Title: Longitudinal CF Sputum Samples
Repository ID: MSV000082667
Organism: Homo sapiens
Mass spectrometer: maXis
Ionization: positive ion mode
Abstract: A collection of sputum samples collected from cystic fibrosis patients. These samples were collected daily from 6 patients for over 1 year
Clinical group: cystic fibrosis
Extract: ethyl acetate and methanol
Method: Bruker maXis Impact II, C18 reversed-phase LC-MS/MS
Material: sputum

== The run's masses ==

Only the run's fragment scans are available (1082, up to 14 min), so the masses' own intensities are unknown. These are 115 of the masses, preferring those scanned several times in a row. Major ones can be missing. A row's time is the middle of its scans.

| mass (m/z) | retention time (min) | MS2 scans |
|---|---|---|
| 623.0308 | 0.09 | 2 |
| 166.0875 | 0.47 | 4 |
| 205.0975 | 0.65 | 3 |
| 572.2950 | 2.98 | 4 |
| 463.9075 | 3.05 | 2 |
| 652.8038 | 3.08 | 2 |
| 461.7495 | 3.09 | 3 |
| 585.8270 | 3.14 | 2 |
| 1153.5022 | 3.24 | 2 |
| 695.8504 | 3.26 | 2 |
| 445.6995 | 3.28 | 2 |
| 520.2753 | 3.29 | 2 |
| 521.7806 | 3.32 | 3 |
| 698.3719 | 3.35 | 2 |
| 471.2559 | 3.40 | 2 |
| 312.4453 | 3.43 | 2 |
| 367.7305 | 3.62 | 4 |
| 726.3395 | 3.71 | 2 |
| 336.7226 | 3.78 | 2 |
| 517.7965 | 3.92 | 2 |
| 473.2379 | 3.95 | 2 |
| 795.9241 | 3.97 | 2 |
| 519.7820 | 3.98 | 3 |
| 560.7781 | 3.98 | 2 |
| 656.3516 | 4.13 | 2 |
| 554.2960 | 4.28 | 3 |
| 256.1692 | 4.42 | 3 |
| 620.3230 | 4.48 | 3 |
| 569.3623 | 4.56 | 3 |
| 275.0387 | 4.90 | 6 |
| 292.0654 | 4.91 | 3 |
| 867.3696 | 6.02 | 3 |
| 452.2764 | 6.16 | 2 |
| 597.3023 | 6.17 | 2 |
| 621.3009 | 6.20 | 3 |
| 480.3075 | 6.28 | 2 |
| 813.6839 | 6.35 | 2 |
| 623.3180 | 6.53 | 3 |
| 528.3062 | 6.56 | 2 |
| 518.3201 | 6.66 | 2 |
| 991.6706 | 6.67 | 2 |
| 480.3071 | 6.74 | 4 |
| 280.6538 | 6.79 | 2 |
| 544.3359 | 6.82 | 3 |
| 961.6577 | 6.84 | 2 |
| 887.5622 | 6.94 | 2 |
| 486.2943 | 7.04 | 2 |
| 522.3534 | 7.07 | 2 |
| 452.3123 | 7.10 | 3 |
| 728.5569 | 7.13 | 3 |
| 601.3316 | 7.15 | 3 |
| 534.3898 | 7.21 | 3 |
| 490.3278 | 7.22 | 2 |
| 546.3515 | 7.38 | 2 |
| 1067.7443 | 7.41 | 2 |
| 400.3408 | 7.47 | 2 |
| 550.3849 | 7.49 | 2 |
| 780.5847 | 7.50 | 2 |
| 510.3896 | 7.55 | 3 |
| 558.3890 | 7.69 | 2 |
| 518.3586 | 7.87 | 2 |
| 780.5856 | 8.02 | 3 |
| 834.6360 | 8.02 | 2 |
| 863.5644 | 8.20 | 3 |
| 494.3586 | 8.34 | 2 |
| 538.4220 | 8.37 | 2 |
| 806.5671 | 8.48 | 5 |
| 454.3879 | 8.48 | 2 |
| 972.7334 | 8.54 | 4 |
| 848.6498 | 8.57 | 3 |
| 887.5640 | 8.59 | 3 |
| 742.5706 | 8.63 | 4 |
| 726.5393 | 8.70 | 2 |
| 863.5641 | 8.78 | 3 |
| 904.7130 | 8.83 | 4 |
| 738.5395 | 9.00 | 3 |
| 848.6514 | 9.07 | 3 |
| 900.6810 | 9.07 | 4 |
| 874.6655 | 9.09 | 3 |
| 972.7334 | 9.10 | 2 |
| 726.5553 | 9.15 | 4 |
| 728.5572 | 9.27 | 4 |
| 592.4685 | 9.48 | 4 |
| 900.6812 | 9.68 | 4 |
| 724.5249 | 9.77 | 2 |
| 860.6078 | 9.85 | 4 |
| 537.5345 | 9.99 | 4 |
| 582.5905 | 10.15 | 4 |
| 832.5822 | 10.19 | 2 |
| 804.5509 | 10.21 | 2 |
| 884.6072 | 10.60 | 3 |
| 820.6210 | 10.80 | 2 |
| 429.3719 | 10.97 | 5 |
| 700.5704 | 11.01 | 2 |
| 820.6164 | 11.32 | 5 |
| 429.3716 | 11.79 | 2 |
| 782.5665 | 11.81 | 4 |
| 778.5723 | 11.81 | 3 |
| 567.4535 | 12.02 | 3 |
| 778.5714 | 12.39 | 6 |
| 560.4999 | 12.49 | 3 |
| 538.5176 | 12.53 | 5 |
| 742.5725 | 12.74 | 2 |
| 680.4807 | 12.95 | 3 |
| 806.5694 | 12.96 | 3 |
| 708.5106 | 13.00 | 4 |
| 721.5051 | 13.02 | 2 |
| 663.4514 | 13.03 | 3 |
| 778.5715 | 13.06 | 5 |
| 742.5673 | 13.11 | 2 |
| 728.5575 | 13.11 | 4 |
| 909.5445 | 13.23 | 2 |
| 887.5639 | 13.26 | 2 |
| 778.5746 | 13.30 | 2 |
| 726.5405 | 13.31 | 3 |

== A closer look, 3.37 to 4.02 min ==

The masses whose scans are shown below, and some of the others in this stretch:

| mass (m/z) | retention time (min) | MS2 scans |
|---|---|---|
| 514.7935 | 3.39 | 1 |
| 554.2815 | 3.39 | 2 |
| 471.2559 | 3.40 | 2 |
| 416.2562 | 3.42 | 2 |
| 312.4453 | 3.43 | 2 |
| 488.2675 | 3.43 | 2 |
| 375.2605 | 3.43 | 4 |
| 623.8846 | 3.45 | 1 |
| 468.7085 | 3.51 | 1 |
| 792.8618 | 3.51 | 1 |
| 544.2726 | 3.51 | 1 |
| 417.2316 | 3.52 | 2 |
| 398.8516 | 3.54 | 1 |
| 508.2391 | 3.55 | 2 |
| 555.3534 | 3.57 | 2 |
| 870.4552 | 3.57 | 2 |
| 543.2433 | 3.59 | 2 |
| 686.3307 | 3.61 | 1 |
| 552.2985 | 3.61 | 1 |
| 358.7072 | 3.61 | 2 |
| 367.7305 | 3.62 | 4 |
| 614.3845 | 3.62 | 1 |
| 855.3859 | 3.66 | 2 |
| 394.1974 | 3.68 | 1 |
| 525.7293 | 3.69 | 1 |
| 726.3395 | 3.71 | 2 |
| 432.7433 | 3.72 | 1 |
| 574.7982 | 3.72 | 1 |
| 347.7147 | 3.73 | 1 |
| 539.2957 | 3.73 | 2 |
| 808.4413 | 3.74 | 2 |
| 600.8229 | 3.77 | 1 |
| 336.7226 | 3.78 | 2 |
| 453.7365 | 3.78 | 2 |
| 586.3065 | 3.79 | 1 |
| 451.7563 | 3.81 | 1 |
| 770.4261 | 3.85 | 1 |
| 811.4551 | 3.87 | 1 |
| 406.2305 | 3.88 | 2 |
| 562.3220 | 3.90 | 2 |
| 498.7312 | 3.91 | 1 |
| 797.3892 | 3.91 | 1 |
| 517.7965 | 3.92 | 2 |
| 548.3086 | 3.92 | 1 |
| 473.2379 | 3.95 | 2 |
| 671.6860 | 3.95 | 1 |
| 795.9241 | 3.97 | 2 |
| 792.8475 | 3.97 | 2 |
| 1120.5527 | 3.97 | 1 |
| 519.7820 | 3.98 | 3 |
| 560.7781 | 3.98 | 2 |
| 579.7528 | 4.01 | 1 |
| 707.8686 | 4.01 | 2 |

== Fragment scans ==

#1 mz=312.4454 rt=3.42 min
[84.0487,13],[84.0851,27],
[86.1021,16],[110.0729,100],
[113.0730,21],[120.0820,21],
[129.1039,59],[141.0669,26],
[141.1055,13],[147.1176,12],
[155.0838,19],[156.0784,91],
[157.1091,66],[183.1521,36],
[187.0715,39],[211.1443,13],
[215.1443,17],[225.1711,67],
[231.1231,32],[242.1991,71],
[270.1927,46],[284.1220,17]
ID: Unknown.

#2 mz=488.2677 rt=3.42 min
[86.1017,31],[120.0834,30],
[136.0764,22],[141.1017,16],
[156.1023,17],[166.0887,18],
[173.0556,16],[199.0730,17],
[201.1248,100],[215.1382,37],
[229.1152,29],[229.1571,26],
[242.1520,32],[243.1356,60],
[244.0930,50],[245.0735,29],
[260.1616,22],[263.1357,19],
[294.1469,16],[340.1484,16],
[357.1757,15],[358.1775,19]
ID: C21H38N5O8+; most likely C21H37N5O8 as [M+H]+. No structure assigned. A better scan would help confirm this. (p = 0.83).
Assigned peaks: m/z 136.0764 C8H10NO+ | m/z 156.1023 C8H14NO2+ | m/z 166.0887 C9H12NO2+ | m/z 199.0730 C8H11N2O4+ | m/z 201.1248 C9H17N2O3+ | m/z 229.1152 C5H17N4O6+ | m/z 229.1571 C11H21N2O3+ | m/z 242.1520 C11H20N3O3+ | m/z 243.1356 C11H19N2O4+ | m/z 244.0930 C9H14N3O5+ | m/z 260.1616 C11H22N3O4+ | m/z 263.1357 C9H19N4O5+ | m/z 294.1469 C14H20N3O4+ loss of C7H18N2O4 | m/z 340.1484 C10H22N5O8+ loss of C11H16 | m/z 357.1757 C15H25N4O6+ loss of C6H13NO2

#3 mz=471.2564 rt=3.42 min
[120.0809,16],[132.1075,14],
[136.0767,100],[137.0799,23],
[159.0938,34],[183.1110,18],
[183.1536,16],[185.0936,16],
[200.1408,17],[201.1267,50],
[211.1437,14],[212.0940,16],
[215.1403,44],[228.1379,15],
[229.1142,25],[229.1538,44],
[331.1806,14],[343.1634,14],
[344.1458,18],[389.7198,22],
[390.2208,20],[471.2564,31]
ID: Best ion formula, uncertain: C20H35N6O7+. The call may need more than this one scan. (p = 0.63).
Structure candidates for C20H34N6O7 [M+H]+, most likely first: CC(C)CC(NC(=O)C(CCC(N)=O)NC(=O)C1CCCN1C(=O)C(N)CC(N)=O)C(=O)O (in silico) 6% | CCC(C)C(NC(=O)C(CCC(N)=O)NC(=O)C1CCCN1C(=O)C(N)CC(N)=O)C(=O)O (in silico) 4% | other 90%
Assigned peaks: m/z 120.0809 C8H10N+ | m/z 136.0767 C8H10NO+ | m/z 159.0938 C10H11N2+ | m/z 183.1110 C4H15N4O4+ | m/z 185.0936 C8H13N2O3+ | m/z 200.1408 C9H18N3O2+ | m/z 215.1403 C10H19N2O3+ | m/z 229.1142 C5H17N4O6+ | m/z 343.1634 C14H23N4O6+ loss of C6H12N2O | m/z 344.1458 C14H22N3O7+ loss of C6H13N3 | m/z 471.2564 C20H35N6O7+ (precursor)

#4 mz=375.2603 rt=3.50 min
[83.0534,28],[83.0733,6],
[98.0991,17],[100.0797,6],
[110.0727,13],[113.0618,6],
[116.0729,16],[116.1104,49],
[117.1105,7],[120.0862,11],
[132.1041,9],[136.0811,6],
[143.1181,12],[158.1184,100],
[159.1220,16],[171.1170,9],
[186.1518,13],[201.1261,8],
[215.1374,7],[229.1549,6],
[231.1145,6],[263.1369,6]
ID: Small ions: 132.1041 C6H14NO2+, 116.0729 C5H10NO2+, 113.0618 C6H9O2+.

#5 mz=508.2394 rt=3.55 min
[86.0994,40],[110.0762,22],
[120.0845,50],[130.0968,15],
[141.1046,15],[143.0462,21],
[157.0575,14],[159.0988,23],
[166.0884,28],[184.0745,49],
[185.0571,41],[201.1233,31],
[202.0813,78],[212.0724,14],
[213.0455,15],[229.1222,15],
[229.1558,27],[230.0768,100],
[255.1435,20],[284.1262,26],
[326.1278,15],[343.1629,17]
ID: Small ions: 141.1046 C7H13N2O+, 130.0968 C5H12N3O+.

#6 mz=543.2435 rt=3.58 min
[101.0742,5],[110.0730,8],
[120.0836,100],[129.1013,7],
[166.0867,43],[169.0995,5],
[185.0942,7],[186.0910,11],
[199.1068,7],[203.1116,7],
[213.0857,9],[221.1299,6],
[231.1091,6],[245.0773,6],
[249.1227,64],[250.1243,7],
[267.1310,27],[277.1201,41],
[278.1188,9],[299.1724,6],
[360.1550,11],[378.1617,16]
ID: C27H35N4O8+; most likely C27H34N4O8 as [M+H]+. No structure assigned. (p = 0.94).
Structure candidates for C27H34N4O8 [M+H]+, most likely first: CC(O)C(NC(=O)C(CCC(=O)O)NC(=O)C(N)Cc1ccccc1)C(=O)NC(Cc1ccccc1)C(=O)O (in silico) 16% | other 84%
Assigned peaks: m/z 110.0730 C5H8N3+ | m/z 166.0867 C9H12NO2+ | m/z 169.0995 C8H13N2O2+ | m/z 185.0942 C8H13N2O3+ | m/z 199.1068 C4H15N4O5+ | m/z 221.1299 C12H17N2O2+ | m/z 231.1091 C8H15N4O4+ | m/z 245.0773 C9H13N2O6+ | m/z 267.1310 C8H19N4O6+ | m/z 277.1201 C14H17N2O4+ | m/z 278.1188 C18H16NO2+ | m/z 378.1617 C25H20N3O+

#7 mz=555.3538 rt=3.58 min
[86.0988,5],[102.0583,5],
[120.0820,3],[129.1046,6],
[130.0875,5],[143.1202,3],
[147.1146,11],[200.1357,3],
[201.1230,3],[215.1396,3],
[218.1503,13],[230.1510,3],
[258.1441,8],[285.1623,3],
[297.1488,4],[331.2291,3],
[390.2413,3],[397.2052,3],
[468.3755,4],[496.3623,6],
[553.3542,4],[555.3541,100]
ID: Small ions: 143.1202 C7H15N2O+, 129.1046 C6H13N2O+, 120.0820 C8H10N+.

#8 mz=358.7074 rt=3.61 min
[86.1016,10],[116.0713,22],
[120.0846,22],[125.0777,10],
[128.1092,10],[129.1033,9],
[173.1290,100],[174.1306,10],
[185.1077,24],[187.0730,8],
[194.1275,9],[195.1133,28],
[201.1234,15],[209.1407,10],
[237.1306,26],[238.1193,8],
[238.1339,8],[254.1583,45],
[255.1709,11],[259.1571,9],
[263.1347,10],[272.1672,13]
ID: Small ions: 128.1092 C7H14NO+, 116.0713 C5H10NO2+.

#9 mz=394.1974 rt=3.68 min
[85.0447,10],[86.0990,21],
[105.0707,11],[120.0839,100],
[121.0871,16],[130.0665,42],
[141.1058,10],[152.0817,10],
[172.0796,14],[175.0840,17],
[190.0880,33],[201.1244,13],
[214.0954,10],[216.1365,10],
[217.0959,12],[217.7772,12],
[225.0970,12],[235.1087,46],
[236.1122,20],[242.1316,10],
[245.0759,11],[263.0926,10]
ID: C19H28N3O6+; most likely C19H27N3O6 as [M+H]+. No structure assigned. A better scan would help confirm this. (p = 0.78).
Structure candidates for C19H27N3O6 [M+H]+, most likely first: Asp-Phe-Leu, CC(C)CC(NC(=O)C(Cc1ccccc1)NC(=O)C(N)CC(=O)O)C(=O)O 7% | Phe-Asp-Leu, CC(C)CC(NC(=O)C(CC(=O)O)NC(=O)C(N)Cc1ccccc1)C(=O)O 6% | Phe-Asp-Ile, CCC(C)C(NC(=O)C(CC(=O)O)NC(=O)C(N)Cc1ccccc1)C(=O)O 5% | Leu-Phe-Asp, CC(C)CC(N)C(=O)NC(Cc1ccccc1)C(=O)NC(CC(=O)O)C(=O)O 4% | other 78%
Assigned peaks: m/z 105.0707 C8H9+ | m/z 130.0665 C9H8N+ | m/z 152.0817 C7H10N3O+ | m/z 190.0880 C11H12NO2+ | m/z 201.1244 C9H17N2O3+ loss of C10H11NO3 | m/z 216.1365 C9H18N3O3+ loss of C10H10O3 | m/z 235.1087 C12H15N2O3+ loss of C7H13NO3 | m/z 242.1316 C14H16N3O+ loss of C5H12O5 | m/z 245.0759 C9H13N2O6+ loss of C10H15N | m/z 263.0926 C14H15O5+ loss of C5H13N3O

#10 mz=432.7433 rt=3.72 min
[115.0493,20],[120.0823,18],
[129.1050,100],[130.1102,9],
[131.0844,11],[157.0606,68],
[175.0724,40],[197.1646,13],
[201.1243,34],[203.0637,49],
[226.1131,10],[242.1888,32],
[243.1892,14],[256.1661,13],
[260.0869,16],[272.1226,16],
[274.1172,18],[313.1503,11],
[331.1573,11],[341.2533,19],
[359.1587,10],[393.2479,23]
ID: Small ions: 120.0823 C8H10N+, 115.0493 C4H7N2O2+.

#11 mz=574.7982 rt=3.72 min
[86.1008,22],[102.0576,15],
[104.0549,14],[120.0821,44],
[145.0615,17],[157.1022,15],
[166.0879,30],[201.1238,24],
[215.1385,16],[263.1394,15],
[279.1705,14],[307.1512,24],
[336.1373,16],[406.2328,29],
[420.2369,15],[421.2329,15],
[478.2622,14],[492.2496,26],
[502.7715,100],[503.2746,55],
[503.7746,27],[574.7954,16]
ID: Small ions: 120.0821 C8H10N+.

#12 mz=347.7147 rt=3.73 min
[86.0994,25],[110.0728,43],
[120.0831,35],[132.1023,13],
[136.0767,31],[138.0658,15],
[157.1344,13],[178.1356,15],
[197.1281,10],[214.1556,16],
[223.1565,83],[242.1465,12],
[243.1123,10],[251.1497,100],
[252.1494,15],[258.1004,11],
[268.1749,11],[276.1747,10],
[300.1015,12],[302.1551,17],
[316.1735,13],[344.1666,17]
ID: Unassigned.

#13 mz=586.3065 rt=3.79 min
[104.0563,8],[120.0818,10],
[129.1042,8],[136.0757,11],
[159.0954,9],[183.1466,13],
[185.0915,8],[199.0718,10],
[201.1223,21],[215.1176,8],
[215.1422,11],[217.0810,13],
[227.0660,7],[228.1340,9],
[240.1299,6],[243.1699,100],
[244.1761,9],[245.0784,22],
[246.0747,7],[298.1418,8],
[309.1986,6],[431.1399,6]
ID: Best ion formula, uncertain: C26H44N5O10+. (p = 0.67).
Assigned peaks: m/z 120.0818 C8H10N+ | m/z 129.1042 C6H13N2O+ | m/z 136.0757 C8H10NO+ | m/z 199.0718 C8H11N2O4+ | m/z 240.1299 C6H18N5O5+ | m/z 245.0784 C9H13N2O6+ | m/z 246.0747 C8H12N3O6+ | m/z 298.1418 C13H20N3O5+ | m/z 309.1986 C20H25N2O+ | m/z 431.1399 C16H23N4O10+ loss of C10H21N

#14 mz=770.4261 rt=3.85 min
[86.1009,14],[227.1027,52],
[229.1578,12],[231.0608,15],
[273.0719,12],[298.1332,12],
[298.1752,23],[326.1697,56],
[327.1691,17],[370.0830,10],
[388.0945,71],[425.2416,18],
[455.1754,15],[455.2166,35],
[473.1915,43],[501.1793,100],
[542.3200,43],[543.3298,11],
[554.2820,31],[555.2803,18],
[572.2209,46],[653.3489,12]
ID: C35H60N7O12+; most likely C35H59N7O12 as [M+H]+. No structure assigned. (p = 0.84).
Assigned peaks: m/z 501.1793 C21H29N2O12+ | m/z 572.2209 C23H34N5O12+ loss of C12H26N2

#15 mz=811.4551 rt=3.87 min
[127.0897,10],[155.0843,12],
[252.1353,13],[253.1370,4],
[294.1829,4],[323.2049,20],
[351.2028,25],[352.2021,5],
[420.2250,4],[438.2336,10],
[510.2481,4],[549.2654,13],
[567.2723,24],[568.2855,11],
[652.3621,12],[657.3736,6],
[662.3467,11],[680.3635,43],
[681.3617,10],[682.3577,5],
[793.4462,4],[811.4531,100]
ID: Best ion formula, uncertain: C37H63N8O12+. (p = 0.59).
Assigned peaks: m/z 252.1353 C12H18N3O3+ | m/z 294.1829 C15H24N3O3+ | m/z 793.4462 C37H61N8O11+ loss of H2O | m/z 811.4531 C37H63N8O12+ (precursor)

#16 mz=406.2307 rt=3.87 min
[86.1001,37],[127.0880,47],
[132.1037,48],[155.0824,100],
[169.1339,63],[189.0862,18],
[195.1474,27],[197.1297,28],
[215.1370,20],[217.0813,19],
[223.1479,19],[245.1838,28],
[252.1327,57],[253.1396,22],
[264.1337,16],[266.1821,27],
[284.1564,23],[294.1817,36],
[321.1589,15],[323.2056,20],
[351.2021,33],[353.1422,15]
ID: No confident match or formula.

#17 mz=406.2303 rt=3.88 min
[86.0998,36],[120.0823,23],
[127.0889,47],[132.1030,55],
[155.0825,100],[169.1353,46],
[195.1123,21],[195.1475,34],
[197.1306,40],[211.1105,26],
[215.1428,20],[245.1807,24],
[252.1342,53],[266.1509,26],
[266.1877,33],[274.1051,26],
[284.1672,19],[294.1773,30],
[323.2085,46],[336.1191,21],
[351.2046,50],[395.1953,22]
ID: Small ions: 127.0889 C6H11N2O+, 120.0823 C8H10N+.

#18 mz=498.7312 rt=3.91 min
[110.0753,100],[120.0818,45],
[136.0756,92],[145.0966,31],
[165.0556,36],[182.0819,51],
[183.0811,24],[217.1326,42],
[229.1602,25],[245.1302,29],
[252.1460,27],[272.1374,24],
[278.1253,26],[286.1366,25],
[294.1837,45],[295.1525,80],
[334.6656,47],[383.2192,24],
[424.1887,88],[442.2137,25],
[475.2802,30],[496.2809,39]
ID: Small ions: 145.0966 C6H13N2O2+, 120.0818 C8H10N+.

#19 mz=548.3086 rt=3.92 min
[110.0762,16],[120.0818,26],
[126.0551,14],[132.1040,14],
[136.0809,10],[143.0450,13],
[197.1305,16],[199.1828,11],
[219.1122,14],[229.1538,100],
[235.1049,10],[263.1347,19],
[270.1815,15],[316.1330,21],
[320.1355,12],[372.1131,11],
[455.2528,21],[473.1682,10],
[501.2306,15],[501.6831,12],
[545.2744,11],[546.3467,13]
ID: Best ion formula, uncertain: C27H42N5O7+. This ion alone may not settle the call. (p = 0.58).
Assigned peaks: m/z 120.0818 C8H10N+ | m/z 126.0551 C6H8NO2+ | m/z 132.1040 C6H14NO2+ | m/z 143.0450 C5H7N2O3+ | m/z 197.1305 C10H17N2O2+ | m/z 199.1828 C11H23N2O+ | m/z 235.1049 C7H15N4O5+ | m/z 263.1347 C9H19N4O5+ | m/z 316.1330 C16H18N3O4+ | m/z 320.1355 C14H18N5O4+

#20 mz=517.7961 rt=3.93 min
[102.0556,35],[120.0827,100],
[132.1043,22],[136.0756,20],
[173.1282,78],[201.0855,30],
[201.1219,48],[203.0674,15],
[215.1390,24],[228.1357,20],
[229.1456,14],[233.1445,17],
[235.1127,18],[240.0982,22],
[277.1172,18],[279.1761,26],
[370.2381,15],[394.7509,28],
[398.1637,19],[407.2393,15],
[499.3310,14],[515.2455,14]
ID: Small ions: 132.1043 C6H14NO2+, 102.0556 C4H8NO2+.

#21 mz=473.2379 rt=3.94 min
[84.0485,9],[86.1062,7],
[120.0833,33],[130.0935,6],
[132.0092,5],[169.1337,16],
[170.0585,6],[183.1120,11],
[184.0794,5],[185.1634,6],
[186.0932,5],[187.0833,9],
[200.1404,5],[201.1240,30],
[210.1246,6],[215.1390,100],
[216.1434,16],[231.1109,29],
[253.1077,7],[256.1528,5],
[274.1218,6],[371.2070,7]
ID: C24H33N4O6+; most likely C24H32N4O6 as [M+H]+. No structure assigned. A better scan would help confirm this. (p = 0.86).
Structure candidates for C24H32N4O6 [M+H]+, most likely first: CC(C)C(NC(=O)C1CCCN1C(=O)C(Cc1ccccc1)NC(=O)C1CCC(=O)N1)C(=O)O (in silico) 14% | other 86%
Assigned peaks: m/z 169.1337 C9H17N2O+ | m/z 183.1120 C9H15N2O2+ | m/z 186.0932 C12H12NO+ | m/z 187.0833 C6H11N4O3+ | m/z 200.1404 C9H18N3O2+ | m/z 201.1240 C9H17N2O3+ | m/z 210.1246 C10H16N3O2+ | m/z 215.1390 C10H19N2O3+ | m/z 231.1109 C8H15N4O4+ | m/z 256.1528 C8H22N3O6+ | m/z 274.1218 C14H16N3O3+ loss of C10H17NO3

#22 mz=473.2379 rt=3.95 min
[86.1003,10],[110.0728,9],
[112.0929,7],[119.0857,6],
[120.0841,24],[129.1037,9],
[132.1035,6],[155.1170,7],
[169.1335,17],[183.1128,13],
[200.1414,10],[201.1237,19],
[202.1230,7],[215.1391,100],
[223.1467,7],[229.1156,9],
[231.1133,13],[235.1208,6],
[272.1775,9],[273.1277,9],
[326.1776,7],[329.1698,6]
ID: C24H33N4O6+; most likely C24H32N4O6 as [M+H]+. No structure assigned. A better scan would help confirm this. (p = 0.86).
Structure candidates for C24H32N4O6 [M+H]+, most likely first: CC(C)C(NC(=O)C1CCCN1C(=O)C(Cc1ccccc1)NC(=O)C1CCC(=O)N1)C(=O)O (in silico) 14% | other 86%
Assigned peaks: m/z 110.0728 C5H8N3+ | m/z 119.0857 C9H11+ | m/z 129.1037 C6H13N2O+ | m/z 132.1035 C6H14NO2+ | m/z 169.1335 C9H17N2O+ | m/z 183.1128 C9H15N2O2+ | m/z 200.1414 C9H18N3O2+ | m/z 201.1237 C9H17N2O3+ | m/z 202.1230 C13H16NO+ | m/z 215.1391 C10H19N2O3+ | m/z 223.1467 C12H19N2O2+ | m/z 229.1156 C5H17N4O6+ | m/z 231.1133 C13H15N2O2+ | m/z 272.1775 C16H22N3O+ | m/z 273.1277 C15H17N2O3+ | m/z 326.1776 C20H24NO3+ loss of C4H9N3O3

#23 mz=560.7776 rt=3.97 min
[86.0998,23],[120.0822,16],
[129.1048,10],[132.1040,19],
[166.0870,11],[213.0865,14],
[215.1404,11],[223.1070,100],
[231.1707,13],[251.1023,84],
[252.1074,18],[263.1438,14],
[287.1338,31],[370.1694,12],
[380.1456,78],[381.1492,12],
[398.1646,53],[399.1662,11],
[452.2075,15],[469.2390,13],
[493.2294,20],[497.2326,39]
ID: Small ions: 132.1040 C6H14NO2+, 120.0822 C8H10N+.

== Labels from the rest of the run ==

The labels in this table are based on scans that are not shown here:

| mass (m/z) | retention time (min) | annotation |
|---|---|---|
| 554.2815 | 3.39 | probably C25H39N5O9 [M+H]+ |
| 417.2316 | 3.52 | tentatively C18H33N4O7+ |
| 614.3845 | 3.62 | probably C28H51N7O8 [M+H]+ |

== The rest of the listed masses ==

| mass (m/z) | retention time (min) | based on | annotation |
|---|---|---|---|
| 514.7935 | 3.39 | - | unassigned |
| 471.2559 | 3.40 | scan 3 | tentatively C20H35N6O7+ |
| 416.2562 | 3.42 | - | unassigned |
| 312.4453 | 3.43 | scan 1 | unassigned |
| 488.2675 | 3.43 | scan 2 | probably C21H37N5O8 [M+H]+ |
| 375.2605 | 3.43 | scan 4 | unassigned |
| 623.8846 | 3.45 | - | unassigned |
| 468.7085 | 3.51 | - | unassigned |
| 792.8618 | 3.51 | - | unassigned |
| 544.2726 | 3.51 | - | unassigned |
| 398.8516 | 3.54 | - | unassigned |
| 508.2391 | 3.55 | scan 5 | unassigned |
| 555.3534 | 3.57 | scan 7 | unassigned |
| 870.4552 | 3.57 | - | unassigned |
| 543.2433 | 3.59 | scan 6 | probably C27H34N4O8 [M+H]+ |
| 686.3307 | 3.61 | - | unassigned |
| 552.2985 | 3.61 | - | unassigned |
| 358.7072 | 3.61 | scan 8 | unassigned |
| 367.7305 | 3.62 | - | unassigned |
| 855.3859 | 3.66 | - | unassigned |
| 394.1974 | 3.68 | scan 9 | probably C19H27N3O6 [M+H]+ |
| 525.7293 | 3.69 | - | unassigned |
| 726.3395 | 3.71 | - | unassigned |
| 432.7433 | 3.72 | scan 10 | unassigned |
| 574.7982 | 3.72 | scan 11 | unassigned |
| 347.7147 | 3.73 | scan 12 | unassigned |
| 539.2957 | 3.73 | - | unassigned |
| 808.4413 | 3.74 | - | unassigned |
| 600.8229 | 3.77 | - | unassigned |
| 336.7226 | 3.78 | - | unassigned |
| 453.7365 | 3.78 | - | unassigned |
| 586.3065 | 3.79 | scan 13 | tentatively C26H44N5O10+ |
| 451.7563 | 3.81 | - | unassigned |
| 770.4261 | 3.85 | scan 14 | probably C35H59N7O12 [M+H]+ |
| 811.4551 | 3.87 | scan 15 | tentatively C37H63N8O12+ |
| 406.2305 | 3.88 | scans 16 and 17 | unassigned |
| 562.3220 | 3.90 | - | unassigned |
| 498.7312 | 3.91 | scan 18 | unassigned |
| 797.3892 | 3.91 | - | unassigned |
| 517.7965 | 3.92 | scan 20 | unassigned |
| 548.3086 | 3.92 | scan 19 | tentatively C27H42N5O7+ |
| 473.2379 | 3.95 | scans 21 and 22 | probably C24H32N4O6 [M+H]+ |
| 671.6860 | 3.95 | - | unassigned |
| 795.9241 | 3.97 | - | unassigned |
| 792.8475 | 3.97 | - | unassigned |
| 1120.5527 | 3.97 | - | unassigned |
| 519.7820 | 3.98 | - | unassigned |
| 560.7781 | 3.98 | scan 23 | unassigned |
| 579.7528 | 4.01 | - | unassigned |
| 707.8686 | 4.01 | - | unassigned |